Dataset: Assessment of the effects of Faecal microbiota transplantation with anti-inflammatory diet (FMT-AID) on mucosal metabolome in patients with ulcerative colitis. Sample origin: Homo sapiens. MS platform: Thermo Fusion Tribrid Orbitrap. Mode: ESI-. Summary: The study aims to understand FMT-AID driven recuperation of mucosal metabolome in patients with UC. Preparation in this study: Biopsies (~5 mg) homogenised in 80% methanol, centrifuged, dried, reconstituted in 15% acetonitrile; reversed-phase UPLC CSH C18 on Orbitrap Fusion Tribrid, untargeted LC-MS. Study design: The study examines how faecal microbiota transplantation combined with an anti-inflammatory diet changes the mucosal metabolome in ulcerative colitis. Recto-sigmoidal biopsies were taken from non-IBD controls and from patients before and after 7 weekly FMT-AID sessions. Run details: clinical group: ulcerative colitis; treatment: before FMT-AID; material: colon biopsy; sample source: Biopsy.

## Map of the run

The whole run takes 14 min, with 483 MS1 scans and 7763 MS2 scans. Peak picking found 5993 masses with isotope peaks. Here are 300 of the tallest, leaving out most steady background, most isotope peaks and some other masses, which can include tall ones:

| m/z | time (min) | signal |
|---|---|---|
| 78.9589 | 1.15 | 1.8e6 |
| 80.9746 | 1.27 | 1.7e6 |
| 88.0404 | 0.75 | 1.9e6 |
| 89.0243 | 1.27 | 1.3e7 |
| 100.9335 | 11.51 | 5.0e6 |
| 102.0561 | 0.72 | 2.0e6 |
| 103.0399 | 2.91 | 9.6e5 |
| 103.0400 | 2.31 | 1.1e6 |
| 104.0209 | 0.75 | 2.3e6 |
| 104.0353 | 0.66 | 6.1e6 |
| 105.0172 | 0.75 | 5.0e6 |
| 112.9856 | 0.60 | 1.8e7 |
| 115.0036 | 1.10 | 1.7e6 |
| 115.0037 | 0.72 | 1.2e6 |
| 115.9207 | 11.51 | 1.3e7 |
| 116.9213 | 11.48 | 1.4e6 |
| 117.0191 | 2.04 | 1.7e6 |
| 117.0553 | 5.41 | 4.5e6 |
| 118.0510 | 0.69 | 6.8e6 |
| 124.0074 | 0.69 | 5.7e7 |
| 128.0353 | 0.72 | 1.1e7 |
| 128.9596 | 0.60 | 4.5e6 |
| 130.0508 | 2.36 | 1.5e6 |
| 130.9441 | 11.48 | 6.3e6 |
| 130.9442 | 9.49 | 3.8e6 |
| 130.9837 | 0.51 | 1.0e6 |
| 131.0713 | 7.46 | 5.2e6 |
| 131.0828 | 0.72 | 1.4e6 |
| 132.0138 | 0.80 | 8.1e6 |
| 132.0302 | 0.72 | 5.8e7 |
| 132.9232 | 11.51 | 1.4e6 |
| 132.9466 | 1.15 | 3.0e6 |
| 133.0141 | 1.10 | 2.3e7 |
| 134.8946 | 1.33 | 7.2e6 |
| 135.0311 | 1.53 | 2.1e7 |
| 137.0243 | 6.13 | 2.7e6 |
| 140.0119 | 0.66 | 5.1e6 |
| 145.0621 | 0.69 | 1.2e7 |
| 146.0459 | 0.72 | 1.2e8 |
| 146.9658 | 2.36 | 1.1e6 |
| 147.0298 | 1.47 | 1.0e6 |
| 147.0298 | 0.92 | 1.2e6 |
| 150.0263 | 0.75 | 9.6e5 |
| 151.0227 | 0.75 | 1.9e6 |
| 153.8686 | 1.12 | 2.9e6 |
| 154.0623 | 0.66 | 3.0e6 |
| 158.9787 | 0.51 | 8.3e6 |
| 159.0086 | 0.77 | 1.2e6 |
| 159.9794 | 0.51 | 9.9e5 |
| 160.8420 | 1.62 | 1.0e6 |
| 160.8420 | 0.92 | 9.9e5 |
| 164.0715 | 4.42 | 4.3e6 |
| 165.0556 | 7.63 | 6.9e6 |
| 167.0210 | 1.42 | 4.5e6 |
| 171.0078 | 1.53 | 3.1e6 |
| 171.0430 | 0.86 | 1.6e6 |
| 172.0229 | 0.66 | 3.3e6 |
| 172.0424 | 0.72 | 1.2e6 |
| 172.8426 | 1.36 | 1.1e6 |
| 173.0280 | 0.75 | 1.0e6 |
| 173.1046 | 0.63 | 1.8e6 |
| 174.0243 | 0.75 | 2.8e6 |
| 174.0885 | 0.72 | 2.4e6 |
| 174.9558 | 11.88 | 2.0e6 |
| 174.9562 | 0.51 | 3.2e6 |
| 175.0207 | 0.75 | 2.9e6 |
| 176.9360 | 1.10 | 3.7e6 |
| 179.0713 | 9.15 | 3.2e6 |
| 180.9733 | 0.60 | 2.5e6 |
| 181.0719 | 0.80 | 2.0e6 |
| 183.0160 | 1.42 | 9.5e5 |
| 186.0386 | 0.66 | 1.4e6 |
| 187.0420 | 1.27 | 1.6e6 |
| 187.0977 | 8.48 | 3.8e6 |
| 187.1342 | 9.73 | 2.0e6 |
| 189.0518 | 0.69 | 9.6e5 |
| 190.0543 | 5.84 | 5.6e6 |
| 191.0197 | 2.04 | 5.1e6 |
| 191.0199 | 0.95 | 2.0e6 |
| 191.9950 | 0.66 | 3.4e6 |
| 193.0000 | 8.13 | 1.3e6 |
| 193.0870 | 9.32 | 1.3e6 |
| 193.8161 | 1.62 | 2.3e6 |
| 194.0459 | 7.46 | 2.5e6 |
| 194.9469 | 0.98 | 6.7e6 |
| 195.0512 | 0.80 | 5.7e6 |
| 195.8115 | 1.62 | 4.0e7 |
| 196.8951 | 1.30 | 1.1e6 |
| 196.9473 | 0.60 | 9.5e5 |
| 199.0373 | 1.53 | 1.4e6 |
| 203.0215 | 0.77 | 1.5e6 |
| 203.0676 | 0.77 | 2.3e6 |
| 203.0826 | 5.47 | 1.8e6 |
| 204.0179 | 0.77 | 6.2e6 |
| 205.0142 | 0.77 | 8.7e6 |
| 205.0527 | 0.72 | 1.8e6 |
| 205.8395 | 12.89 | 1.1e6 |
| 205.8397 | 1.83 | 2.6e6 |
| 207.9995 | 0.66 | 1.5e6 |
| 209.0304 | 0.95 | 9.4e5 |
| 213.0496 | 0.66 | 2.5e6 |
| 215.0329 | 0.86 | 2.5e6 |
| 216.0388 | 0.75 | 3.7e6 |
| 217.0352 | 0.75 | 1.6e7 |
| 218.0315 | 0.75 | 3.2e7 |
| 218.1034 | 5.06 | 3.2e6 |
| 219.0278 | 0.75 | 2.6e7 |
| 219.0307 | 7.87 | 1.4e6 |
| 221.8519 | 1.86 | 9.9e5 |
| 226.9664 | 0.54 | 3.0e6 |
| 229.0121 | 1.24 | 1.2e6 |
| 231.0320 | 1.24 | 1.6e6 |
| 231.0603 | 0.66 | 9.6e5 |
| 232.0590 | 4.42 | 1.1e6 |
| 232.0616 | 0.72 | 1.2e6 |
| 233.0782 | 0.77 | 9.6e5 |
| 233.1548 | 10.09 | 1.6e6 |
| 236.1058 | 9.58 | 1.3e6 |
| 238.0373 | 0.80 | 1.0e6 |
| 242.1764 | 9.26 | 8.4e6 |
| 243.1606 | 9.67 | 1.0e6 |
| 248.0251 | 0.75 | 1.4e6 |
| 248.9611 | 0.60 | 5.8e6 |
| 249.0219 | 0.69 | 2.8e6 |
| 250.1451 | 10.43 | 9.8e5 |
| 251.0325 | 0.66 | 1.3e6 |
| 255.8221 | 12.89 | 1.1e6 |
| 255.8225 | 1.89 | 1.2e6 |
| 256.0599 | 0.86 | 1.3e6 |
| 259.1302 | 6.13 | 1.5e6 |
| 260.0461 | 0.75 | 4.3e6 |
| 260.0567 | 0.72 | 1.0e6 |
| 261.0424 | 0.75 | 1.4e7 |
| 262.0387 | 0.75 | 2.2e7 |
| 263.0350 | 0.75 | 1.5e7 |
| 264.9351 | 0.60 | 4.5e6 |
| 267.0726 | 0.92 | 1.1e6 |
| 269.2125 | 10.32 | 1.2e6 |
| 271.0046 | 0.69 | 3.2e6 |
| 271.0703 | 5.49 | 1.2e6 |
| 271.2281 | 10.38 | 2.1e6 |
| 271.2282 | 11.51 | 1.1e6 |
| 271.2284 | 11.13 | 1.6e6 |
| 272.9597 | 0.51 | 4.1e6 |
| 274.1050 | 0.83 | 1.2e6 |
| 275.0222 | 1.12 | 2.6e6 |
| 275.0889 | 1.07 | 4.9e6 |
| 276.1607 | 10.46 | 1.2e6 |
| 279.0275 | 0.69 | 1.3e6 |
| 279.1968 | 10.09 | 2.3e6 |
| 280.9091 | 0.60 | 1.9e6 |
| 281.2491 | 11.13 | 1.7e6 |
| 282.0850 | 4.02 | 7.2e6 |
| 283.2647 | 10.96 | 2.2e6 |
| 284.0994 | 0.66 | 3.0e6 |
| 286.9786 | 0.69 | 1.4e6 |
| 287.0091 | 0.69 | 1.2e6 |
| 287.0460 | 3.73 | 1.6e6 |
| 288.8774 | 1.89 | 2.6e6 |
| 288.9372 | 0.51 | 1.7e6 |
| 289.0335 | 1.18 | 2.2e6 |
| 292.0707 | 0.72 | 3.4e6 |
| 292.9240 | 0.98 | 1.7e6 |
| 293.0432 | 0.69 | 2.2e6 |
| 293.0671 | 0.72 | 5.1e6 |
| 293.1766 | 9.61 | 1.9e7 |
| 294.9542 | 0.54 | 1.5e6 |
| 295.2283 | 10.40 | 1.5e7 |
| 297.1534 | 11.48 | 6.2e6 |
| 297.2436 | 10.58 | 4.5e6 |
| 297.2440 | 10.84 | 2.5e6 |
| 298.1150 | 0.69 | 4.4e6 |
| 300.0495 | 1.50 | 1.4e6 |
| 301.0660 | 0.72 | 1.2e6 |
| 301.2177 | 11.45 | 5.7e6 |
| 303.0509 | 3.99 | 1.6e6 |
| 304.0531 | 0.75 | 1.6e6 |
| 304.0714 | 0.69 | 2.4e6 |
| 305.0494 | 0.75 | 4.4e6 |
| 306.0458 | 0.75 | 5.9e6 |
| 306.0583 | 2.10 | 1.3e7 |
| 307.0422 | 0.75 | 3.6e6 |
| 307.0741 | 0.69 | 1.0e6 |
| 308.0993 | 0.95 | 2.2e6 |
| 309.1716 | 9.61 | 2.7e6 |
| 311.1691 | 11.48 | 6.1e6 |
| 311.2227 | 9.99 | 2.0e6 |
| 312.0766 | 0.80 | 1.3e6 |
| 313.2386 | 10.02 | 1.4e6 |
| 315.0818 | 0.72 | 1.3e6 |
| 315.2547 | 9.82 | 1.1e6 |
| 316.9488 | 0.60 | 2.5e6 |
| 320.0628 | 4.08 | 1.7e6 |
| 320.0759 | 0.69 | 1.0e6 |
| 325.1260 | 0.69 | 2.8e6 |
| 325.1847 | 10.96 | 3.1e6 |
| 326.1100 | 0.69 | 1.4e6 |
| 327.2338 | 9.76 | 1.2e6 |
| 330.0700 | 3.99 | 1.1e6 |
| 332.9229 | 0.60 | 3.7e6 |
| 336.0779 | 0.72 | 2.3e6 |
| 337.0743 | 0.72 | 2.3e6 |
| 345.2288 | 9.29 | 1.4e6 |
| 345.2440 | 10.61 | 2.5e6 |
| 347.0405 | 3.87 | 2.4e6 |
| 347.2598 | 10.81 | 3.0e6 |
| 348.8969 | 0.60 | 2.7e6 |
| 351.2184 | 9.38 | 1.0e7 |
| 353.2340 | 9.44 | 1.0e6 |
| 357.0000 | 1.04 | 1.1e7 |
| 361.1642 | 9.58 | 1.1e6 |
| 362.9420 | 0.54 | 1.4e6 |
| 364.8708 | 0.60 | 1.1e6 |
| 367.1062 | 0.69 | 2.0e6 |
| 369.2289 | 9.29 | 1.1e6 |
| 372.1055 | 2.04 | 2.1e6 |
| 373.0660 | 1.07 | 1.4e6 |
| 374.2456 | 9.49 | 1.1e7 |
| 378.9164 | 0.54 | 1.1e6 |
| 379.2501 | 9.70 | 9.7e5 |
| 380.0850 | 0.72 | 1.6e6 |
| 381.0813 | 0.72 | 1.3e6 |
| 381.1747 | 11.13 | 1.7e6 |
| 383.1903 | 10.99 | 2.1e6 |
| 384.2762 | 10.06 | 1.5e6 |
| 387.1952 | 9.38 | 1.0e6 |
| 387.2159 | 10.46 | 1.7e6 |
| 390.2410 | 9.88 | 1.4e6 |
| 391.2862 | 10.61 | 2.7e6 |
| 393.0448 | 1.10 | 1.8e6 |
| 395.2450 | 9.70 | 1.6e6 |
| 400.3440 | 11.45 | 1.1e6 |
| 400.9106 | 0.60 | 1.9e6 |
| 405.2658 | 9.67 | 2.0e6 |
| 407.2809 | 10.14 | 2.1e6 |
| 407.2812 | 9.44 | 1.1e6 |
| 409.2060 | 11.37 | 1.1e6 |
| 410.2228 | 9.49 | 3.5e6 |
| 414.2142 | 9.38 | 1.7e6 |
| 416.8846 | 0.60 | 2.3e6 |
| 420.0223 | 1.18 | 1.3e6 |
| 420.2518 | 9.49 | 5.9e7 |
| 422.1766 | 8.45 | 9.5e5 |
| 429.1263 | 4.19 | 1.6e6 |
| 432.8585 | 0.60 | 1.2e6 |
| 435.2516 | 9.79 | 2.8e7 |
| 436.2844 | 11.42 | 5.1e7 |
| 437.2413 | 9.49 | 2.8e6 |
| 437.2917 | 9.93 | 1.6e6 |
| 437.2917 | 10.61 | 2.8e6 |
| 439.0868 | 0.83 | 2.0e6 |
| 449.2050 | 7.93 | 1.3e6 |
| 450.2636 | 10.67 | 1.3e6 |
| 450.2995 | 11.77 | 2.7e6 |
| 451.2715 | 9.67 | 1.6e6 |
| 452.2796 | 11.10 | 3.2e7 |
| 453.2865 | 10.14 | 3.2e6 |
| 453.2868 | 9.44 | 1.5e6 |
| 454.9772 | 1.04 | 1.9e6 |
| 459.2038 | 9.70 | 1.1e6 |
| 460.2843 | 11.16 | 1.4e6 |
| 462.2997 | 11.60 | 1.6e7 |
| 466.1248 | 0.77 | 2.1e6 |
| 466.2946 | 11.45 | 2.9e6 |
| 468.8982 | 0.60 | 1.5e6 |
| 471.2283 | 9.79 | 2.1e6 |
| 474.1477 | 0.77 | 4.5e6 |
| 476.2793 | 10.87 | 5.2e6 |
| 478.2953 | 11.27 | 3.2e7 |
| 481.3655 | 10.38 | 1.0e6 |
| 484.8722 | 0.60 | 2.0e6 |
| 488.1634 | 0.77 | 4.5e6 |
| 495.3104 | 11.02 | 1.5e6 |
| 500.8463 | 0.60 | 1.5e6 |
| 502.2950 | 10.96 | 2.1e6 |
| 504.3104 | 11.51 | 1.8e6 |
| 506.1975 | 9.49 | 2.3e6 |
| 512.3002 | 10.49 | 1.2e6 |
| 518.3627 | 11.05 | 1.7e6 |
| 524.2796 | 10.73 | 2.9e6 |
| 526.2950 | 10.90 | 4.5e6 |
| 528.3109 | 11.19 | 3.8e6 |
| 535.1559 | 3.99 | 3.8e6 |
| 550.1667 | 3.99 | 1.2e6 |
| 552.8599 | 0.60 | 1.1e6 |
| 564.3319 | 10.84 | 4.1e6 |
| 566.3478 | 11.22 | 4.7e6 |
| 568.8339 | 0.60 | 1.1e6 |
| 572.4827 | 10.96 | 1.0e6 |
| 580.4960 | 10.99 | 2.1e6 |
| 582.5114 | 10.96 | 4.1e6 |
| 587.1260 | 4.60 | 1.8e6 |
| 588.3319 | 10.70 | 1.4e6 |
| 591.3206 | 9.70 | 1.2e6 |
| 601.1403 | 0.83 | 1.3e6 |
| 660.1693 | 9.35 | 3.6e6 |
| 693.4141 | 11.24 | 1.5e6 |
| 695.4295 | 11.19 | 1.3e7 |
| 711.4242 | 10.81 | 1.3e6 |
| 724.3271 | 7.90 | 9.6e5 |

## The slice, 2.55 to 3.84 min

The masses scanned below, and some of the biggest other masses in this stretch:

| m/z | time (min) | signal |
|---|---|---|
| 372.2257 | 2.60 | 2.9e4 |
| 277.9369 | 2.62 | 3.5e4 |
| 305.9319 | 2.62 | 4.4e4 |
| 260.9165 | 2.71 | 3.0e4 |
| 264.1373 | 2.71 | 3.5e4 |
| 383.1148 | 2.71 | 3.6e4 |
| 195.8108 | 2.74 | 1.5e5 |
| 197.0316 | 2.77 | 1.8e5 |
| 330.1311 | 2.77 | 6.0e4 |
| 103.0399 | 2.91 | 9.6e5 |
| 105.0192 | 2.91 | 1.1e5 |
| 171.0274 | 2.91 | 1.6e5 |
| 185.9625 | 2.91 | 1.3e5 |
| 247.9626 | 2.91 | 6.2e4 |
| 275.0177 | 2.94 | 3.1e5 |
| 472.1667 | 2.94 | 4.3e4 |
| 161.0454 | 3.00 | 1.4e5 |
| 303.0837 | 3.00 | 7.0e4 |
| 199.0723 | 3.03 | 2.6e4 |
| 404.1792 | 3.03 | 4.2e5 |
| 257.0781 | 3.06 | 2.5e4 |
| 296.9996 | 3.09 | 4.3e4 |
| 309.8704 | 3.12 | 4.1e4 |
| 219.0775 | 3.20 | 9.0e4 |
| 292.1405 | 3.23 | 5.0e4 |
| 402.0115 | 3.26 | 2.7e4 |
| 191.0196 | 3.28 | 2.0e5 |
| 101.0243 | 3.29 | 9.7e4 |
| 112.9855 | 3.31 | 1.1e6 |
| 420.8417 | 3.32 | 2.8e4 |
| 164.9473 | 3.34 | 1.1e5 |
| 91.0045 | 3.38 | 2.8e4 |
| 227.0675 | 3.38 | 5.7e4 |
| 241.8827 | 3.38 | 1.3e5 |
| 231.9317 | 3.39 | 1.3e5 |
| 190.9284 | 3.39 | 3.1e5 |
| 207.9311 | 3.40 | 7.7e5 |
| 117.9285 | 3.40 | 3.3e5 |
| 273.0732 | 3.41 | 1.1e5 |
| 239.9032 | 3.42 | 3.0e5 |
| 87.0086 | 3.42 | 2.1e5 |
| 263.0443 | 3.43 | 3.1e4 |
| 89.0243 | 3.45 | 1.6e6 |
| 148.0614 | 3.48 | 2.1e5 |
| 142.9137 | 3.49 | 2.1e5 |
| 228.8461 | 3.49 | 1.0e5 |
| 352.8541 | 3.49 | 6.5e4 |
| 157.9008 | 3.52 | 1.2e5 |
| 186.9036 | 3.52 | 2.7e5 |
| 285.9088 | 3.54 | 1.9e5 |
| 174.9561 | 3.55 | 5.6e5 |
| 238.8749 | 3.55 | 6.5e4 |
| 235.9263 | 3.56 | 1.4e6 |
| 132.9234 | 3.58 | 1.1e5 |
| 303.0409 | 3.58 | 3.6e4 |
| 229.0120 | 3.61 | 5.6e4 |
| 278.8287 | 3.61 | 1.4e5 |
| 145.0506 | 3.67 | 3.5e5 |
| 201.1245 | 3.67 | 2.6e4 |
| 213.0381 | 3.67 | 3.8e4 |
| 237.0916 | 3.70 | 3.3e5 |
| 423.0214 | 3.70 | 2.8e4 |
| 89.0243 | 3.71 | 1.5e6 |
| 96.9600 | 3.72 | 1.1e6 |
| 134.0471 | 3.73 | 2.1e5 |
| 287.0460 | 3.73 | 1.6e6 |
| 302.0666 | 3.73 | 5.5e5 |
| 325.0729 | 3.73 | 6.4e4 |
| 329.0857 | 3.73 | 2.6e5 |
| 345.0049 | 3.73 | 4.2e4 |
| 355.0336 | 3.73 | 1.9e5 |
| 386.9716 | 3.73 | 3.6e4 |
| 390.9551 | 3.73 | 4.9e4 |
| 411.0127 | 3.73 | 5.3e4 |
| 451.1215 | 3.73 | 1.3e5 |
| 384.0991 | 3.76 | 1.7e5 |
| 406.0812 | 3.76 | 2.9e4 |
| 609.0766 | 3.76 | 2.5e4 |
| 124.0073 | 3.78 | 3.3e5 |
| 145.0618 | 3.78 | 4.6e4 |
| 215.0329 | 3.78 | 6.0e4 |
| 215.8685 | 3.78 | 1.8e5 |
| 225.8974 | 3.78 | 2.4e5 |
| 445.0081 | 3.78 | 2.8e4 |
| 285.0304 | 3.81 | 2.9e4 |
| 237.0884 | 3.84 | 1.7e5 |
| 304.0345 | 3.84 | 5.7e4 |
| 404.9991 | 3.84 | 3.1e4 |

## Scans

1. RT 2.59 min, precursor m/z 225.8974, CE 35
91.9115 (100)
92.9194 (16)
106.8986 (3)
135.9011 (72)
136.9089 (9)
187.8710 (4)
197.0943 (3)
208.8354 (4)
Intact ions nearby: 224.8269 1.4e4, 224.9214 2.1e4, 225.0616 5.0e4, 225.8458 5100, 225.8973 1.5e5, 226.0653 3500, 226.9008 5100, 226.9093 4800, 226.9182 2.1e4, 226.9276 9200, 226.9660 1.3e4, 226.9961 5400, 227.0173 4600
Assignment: Likely inorganic or metal-containing ion.

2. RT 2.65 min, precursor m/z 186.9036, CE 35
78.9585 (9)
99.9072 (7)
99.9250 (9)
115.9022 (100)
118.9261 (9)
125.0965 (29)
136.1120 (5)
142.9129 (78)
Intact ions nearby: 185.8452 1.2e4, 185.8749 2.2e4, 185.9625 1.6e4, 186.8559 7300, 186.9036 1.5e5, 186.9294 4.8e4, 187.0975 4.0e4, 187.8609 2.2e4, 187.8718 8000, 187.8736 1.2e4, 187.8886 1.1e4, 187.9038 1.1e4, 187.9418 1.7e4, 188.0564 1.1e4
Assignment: Likely inorganic or metal-containing ion.

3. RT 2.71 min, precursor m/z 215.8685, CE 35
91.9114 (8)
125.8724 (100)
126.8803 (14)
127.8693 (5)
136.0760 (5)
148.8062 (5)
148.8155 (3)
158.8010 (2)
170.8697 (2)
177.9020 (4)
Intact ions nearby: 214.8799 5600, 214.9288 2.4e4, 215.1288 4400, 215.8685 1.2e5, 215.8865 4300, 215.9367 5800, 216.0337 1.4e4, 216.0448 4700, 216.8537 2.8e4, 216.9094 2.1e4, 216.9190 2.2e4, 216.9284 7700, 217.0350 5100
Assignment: Likely inorganic or metal-containing ion.

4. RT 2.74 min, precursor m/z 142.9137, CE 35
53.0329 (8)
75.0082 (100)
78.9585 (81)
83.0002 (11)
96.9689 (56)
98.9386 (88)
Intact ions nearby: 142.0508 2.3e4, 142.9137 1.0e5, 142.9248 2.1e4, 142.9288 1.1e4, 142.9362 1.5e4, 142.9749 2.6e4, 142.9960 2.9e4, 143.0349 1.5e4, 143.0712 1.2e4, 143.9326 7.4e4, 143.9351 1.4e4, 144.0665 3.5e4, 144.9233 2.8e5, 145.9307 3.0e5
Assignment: Likely inorganic or metal-containing ion. The spectrum may be mixed.

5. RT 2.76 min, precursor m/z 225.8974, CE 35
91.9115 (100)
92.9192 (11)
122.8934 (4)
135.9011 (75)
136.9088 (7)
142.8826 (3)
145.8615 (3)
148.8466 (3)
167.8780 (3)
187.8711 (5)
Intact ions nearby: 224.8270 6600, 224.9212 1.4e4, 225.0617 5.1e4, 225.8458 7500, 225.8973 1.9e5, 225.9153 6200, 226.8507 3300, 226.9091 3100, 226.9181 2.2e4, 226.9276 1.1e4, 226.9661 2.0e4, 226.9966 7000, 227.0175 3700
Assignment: Likely inorganic or metal-containing ion.

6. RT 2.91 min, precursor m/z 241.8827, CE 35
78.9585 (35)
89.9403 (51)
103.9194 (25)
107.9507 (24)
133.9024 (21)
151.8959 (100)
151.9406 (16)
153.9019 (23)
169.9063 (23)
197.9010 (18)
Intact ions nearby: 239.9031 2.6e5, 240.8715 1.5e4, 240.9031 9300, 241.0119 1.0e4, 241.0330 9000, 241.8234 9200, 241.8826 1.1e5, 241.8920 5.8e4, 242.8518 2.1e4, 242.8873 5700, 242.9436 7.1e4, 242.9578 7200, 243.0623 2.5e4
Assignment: Likely inorganic or metal-containing ion.

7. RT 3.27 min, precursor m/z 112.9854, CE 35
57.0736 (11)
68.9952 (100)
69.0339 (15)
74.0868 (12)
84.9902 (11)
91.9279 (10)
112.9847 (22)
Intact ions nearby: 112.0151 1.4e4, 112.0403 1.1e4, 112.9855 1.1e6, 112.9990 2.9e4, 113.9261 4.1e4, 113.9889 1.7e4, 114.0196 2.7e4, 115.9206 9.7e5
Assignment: Likely formula C2HF3O2 ([M-H]-, ion C2F3O2-). A better scan would help confirm this.
Assigned peaks:
  112.9847 precursor
  84.9902 CF3O- (loss of CO)
  68.9952 CF3- (loss of CO2)
Possible structures for C2HF3O2 [M-H]- (probability):
  Trifluoroacetic acid, O=C(O)C(F)(F)F 0.37
  2,2-difluoro-2-hydroxyacetyl fluoride, O=C(F)C(O)(F)F 0.17
  not listed 0.46

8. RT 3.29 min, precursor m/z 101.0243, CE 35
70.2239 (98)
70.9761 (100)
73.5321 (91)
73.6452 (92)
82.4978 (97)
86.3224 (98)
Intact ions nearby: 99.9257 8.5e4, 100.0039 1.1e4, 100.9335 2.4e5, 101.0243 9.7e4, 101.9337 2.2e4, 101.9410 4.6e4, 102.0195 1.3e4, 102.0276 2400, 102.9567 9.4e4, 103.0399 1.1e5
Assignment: Best ion formula, uncertain: C4H5O3-. A better scan would help confirm this. Some main peaks are unassigned, so the spectrum may be mixed. The spectrum may be mixed.

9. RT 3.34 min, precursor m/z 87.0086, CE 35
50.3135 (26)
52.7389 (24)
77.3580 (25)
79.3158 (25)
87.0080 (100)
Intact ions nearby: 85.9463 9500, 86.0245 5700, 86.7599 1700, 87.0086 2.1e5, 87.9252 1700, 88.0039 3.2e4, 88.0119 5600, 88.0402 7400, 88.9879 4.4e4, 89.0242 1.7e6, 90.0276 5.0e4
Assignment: Best ion formula, uncertain: C3H3O3-. This ion alone may not settle the call. Some main peaks are unassigned, so the spectrum may be mixed.

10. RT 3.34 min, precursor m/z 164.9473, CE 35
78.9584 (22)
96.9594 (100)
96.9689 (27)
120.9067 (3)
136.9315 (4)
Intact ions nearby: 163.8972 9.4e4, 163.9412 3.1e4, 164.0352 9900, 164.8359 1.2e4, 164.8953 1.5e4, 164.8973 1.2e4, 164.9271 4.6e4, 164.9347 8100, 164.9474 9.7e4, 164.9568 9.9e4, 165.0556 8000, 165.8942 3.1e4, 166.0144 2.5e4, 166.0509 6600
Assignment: Likely inorganic or metal-containing ion. The spectrum may be mixed.

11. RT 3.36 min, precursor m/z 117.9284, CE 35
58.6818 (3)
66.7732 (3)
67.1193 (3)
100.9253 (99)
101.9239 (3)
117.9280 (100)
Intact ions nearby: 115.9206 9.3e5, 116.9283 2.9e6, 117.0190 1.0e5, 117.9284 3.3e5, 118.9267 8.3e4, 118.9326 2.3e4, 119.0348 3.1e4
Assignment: Likely inorganic or metal-containing ion. A better scan would help confirm this.

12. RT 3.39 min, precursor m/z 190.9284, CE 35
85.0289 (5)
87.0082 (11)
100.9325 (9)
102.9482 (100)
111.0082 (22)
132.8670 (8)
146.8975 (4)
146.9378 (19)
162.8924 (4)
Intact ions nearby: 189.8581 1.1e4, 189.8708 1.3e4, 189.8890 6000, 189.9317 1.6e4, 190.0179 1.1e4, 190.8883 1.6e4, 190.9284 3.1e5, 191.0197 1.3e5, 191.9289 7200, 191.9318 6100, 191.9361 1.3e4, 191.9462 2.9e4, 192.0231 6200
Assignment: Likely inorganic or metal-containing ion.

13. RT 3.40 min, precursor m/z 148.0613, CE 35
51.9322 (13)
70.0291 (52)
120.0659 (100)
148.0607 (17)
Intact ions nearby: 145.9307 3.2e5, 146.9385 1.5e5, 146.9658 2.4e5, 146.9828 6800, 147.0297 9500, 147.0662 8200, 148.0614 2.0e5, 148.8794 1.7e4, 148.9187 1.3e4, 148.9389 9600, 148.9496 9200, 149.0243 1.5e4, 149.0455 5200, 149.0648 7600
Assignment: Likely formula C5H11NO4 ([M-H]-, ion C5H10NO4-). A better scan would help confirm this.
Assigned peaks:
  148.0607 precursor
  120.0659 C4H10NO3- (loss of CO)
  70.0291 C3H4NO- (loss of C2H6O3)
Possible structures for C5H11NO4 [M-H]- (probability):
  N-[1,3-dihydroxy-2-(hydroxymethyl)propan-2-yl]formamide, O=CNC(CO)(CO)CO 0.44
  N-(2,3,4-trihydroxybutyl)formamide, O=CNCC(O)C(O)CO 0.04
  N-(1,3,4-trihydroxybutan-2-yl)formamide, O=CNC(CO)C(O)CO 0.03
  not listed 0.49

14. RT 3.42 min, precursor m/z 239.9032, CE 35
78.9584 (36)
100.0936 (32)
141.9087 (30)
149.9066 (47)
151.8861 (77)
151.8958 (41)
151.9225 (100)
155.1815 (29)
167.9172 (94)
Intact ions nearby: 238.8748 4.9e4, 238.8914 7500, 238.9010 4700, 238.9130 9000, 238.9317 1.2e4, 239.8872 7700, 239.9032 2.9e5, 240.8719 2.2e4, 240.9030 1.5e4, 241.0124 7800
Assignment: Likely inorganic or metal-containing ion.

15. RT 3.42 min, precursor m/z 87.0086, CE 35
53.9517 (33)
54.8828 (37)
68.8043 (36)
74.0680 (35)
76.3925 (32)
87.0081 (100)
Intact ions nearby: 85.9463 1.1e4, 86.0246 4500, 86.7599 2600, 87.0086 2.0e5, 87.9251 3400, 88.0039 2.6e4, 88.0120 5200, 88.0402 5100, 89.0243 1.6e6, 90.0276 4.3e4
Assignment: Best ion formula, uncertain: C3H3O3-. This ion alone may not settle the call. Some main peaks are unassigned, so the spectrum may be mixed.

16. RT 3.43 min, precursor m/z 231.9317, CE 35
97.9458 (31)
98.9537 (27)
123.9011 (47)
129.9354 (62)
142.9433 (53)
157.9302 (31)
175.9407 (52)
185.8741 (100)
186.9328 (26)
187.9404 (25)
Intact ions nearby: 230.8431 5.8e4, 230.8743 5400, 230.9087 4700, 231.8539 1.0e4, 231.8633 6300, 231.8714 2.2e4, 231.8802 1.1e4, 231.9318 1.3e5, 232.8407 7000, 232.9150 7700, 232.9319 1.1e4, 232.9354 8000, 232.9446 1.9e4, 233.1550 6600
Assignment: Likely inorganic or metal-containing ion.

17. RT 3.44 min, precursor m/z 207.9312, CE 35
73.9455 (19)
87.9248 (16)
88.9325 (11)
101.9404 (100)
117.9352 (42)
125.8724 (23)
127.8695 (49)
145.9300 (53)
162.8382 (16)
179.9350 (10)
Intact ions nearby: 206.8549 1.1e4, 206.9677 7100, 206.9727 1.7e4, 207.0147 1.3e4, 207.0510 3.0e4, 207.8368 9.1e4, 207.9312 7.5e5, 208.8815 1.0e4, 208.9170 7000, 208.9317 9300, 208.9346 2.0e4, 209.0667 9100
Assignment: Likely inorganic or metal-containing ion.

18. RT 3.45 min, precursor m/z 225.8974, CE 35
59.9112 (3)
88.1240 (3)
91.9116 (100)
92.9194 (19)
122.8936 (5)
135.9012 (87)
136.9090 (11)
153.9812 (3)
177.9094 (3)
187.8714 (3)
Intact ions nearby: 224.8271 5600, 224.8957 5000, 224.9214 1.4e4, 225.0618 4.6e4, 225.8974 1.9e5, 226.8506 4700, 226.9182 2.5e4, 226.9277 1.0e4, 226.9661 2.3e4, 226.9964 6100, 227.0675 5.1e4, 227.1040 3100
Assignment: Likely inorganic or metal-containing ion.

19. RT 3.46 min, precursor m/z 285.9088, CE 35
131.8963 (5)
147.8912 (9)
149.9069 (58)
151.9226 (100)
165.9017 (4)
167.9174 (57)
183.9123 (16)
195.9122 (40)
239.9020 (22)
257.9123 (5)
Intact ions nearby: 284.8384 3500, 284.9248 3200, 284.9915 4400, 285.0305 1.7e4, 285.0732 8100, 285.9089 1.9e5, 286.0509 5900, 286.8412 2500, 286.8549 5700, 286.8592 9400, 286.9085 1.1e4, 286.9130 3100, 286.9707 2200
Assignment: Likely inorganic or metal-containing ion.

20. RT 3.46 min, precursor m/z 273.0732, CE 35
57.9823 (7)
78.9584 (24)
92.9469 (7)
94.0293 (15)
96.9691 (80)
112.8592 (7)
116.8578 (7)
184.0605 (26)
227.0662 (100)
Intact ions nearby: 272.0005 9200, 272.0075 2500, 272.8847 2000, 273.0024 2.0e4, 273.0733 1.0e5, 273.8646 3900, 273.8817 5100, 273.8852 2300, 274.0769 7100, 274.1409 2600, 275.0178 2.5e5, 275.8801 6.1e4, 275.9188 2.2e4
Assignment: Composition C10H13N2O7-; not identified further. Likely class: Pyrimidine nucleosides.
Assigned peaks:
  227.0662 C9H11N2O5- (loss of CH2O2)
  184.0605 C8H10NO4- (loss of C2H3NO3)
  94.0293 C5H4NO- (loss of C5H9NO6)

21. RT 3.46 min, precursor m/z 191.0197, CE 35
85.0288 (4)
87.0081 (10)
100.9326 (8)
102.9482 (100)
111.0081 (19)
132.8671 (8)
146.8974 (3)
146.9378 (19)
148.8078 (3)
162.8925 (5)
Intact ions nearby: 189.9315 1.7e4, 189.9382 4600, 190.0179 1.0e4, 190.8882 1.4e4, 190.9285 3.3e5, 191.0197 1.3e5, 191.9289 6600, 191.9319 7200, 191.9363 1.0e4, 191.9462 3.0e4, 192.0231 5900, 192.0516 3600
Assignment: Composition C6H7O7-; not identified further. Some main peaks are unassigned, so the spectrum may be mixed. The spectrum may be mixed.

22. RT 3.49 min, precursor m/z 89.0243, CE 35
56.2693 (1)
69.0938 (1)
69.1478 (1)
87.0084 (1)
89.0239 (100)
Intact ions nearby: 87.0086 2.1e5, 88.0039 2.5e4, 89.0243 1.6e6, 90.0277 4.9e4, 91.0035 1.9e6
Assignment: Composition C3H5O3-; not identified further. A better scan would help confirm this.

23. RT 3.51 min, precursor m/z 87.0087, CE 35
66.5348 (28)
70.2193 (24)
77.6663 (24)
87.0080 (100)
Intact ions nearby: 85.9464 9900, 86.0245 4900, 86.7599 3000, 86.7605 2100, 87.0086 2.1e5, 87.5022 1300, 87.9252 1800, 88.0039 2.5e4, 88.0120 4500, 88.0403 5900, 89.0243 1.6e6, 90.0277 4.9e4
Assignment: Best ion formula, uncertain: C3H3O3-. This ion alone may not settle the call.

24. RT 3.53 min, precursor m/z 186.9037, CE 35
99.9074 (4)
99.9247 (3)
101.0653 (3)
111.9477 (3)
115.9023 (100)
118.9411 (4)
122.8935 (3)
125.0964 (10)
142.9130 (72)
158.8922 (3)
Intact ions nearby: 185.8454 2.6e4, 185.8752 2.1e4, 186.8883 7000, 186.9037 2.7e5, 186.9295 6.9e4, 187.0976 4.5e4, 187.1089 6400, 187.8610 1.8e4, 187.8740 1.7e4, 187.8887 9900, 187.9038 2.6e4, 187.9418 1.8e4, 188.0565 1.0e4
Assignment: Likely inorganic or metal-containing ion.

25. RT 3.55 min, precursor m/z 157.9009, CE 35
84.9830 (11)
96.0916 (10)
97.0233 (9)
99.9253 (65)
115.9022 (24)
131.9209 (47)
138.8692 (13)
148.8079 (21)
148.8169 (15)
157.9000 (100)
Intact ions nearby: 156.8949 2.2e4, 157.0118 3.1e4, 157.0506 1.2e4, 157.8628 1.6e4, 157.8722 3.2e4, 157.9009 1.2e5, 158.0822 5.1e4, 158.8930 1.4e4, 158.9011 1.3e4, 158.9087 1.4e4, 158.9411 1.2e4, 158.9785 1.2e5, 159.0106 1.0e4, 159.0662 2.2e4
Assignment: Likely inorganic or metal-containing ion. The spectrum may be mixed.

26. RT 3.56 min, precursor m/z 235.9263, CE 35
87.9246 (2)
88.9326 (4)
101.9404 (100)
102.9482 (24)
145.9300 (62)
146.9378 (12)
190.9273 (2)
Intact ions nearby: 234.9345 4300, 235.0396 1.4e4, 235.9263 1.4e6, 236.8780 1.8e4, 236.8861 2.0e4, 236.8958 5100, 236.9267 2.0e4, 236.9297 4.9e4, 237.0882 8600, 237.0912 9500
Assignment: Likely inorganic or metal-containing ion.

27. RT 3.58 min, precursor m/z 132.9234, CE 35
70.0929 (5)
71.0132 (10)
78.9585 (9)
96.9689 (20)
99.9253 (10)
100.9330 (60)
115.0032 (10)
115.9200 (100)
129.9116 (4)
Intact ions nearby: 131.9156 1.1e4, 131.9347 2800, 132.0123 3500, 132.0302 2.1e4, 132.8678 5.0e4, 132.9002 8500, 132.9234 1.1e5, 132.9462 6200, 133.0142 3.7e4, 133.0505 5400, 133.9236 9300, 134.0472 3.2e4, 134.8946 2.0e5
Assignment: Likely inorganic or metal-containing ion. The spectrum may be mixed.

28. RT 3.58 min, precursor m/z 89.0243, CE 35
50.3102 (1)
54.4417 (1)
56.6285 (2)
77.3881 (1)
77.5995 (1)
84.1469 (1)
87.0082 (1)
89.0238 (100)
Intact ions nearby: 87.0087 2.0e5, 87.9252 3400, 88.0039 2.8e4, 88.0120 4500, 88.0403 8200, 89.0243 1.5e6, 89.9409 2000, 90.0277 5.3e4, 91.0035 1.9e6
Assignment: Composition C3H5O3-; not identified further. A better scan would help confirm this.

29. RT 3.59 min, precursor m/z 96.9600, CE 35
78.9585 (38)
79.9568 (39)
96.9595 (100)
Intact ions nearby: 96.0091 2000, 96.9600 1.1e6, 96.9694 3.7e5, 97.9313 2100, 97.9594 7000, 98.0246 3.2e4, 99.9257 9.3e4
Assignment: Composition HO4S-; not identified further. May be an in-source fragment.

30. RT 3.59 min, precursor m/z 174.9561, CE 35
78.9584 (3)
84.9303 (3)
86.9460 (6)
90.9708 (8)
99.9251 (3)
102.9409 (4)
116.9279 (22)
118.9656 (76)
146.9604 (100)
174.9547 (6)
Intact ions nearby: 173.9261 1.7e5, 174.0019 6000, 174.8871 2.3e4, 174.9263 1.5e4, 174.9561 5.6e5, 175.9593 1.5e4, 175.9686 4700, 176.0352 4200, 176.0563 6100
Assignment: Probably not a sample metabolite as such: calcium adduct ion, CaC3H3O6-.

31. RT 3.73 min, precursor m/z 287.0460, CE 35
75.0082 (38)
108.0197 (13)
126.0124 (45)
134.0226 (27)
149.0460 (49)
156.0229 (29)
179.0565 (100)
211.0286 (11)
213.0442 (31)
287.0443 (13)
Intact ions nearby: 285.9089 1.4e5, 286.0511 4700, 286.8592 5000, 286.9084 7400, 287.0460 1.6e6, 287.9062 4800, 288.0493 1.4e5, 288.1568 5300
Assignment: Composition C9H11N4O5S-; not identified further.
Assigned peaks:
  287.0443 precursor
  213.0442 C7H9N4O2S- (loss of C2H2O3)
  211.0286 C7H7N4O2S- (loss of C2H4O3)
  179.0565 C7H7N4O2- (loss of C2H4O3S)
  156.0229 C5H6N3OS- (loss of C4H5NO4)
  149.0460 C6H5N4O- (loss of C3H6O4S)
  126.0124 C4H4N3S- (loss of C5H7NO5)
  108.0197 C4H2N3O- (loss of C5H9NO4S)
  75.0082 C2H3O3-

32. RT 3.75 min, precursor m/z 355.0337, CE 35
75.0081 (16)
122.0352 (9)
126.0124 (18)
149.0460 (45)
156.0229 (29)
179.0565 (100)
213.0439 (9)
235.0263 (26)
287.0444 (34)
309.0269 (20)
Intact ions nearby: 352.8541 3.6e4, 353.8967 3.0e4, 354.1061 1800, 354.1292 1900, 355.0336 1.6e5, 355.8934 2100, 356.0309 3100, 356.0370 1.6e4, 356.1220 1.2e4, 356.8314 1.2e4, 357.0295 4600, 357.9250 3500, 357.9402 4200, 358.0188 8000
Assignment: Composition C10H12N4NaO7S-; not identified further. This ion alone may not settle the call.
Assigned peaks:
  309.0269 C9H10N4NaO5S- (loss of CH2O2)
  287.0444 C9H11N4O5S- (loss of CHNaO2)
  213.0439 C7H9N4O2S- (loss of C3H3NaO5)
  179.0565 C7H7N4O2- (loss of C3H5NaO5S)
  156.0229 C5H6N3OS- (loss of C5H6NNaO6)
  149.0460 C6H5N4O-
  126.0124 C4H4N3S-
  122.0352 C5H4N3O-
  75.0081 C2H3O3-

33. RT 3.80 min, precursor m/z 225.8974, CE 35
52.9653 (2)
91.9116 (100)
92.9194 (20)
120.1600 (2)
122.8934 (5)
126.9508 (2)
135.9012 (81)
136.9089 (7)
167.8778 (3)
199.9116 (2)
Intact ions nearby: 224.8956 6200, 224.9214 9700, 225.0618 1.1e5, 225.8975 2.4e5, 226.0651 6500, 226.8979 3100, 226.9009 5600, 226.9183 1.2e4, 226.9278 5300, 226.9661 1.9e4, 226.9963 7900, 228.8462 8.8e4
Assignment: Likely inorganic or metal-containing ion.

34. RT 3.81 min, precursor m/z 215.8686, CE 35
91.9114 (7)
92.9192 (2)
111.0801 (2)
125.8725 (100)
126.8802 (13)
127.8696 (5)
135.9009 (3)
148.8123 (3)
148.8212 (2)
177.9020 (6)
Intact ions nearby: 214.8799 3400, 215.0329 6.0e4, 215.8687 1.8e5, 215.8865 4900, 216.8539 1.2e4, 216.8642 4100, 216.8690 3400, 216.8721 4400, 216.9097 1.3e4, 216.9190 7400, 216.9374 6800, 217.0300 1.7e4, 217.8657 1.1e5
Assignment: Likely inorganic or metal-containing ion.

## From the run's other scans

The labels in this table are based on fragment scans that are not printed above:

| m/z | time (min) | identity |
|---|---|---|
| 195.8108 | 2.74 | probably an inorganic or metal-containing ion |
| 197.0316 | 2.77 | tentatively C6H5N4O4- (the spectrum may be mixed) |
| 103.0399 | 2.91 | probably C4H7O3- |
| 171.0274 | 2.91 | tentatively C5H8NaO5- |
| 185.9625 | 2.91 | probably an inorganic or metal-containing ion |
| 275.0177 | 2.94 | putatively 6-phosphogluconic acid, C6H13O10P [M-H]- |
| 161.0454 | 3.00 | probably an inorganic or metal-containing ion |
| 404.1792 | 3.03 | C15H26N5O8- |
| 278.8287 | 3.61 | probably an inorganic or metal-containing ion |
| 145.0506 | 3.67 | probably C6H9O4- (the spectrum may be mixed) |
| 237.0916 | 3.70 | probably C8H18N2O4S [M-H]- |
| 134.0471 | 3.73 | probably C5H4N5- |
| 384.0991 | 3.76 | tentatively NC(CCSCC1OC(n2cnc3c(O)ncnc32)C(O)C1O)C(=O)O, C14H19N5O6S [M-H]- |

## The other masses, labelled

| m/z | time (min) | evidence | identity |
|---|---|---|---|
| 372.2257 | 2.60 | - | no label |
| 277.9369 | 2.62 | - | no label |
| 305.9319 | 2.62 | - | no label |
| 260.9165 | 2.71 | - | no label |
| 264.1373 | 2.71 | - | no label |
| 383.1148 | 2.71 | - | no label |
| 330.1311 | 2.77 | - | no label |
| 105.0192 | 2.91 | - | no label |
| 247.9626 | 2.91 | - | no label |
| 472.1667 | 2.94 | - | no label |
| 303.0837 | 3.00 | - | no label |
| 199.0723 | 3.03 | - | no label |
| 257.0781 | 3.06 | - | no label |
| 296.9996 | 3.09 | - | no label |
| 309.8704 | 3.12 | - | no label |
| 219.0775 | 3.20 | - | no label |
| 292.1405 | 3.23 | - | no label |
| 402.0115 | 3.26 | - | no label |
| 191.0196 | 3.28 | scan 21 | probably C6H7O7- (the spectrum may be mixed) |
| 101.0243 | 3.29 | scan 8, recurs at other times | tentatively C4H5O3- (the spectrum may be mixed) (perhaps background, or a peak's tail) |
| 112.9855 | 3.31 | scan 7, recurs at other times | probably C2HF3O2 [M-H]- (perhaps background, or a peak's tail) |
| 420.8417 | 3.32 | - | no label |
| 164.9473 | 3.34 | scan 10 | probably an inorganic or metal-containing ion |
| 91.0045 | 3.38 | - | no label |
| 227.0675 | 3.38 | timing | probably [M-H]- of the molecule that gives 273.0732 (C9H12N2O5) |
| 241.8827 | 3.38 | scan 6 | probably an inorganic or metal-containing ion |
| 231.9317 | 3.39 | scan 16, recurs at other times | probably an inorganic or metal-containing ion (perhaps background, or a peak's tail) |
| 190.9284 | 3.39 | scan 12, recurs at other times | probably an inorganic or metal-containing ion (perhaps background, or a peak's tail) |
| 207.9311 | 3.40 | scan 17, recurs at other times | probably an inorganic or metal-containing ion (perhaps background, or a peak's tail) |
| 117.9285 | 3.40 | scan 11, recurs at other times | probably an inorganic or metal-containing ion (perhaps background, or a peak's tail) |
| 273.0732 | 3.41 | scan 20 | C10H13N2O7-, which with 227.0675 and 263.0443 fits [M+HCOO]- of C9H12N2O5 |
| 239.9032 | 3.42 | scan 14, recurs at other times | probably an inorganic or metal-containing ion (perhaps background, or a peak's tail) |
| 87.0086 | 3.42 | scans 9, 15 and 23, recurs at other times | tentatively C3H3O3- (the spectrum may be mixed) (perhaps background, or a peak's tail) |
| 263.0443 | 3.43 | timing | probably [M+Cl]- of the molecule that gives 273.0732 (C9H12N2O5) |
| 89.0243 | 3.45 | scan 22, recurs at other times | probably C3H5O3- (perhaps background, or a peak's tail) |
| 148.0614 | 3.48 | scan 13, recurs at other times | probably C5H11NO4 [M-H]- (perhaps background, or a peak's tail) |
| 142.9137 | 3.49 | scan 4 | probably an inorganic or metal-containing ion |
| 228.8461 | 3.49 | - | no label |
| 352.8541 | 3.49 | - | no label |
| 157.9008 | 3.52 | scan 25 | probably an inorganic or metal-containing ion |
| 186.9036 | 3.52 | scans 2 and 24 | probably an inorganic or metal-containing ion |
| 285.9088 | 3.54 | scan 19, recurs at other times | probably an inorganic or metal-containing ion (perhaps background, or a peak's tail) |
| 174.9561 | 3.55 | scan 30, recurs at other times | probably a calcium adduct ion (perhaps background, or a peak's tail) |
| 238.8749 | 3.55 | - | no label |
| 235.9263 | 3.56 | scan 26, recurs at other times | probably an inorganic or metal-containing ion (perhaps background, or a peak's tail) |
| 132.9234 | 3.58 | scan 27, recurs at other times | probably an inorganic or metal-containing ion (perhaps background, or a peak's tail) |
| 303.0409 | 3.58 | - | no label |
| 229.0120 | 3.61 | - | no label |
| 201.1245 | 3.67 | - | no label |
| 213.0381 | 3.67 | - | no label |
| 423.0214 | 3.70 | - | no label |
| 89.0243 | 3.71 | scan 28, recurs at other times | probably C3H5O3- (perhaps background, or a peak's tail) |
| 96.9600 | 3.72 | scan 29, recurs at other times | probably HO4S- (perhaps background, or a peak's tail) |
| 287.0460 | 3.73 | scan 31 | C9H11N4O5S- |
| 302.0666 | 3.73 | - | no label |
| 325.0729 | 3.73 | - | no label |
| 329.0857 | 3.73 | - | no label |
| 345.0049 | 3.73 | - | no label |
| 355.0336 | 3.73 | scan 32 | probably C10H12N4NaO7S- |
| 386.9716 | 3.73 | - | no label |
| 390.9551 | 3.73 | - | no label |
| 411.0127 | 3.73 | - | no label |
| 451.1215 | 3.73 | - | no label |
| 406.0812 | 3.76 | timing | probably [M+Na-2H]- of the molecule that gives 384.0991 (tentatively NC(CCSCC1OC(n2cnc3c(O)ncnc32)C(O)C1O)C(=O)O) |
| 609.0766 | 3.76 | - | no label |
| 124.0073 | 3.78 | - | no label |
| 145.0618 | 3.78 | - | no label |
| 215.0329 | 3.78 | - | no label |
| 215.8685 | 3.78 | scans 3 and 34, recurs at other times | probably an inorganic or metal-containing ion (perhaps background, or a peak's tail) |
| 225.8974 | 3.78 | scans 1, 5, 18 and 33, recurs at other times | probably an inorganic or metal-containing ion (perhaps background, or a peak's tail) |
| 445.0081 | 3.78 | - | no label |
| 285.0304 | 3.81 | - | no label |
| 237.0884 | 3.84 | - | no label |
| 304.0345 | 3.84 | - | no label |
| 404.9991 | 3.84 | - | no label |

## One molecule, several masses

- At 3.41 min, 3 masses probably come from one molecule, C9H12N2O5: 273.0732 [M+HCOO]-, 227.0675 [M-H]- and 263.0443 [M+Cl]-.
- At 3.76 min, 2 masses probably come from one molecule, tentatively NC(CCSCC1OC(n2cnc3c(O)ncnc32)C(O)C1O)C(=O)O (C14H19N5O6S): 384.0991 [M-H]- and 406.0812 [M+Na-2H]-.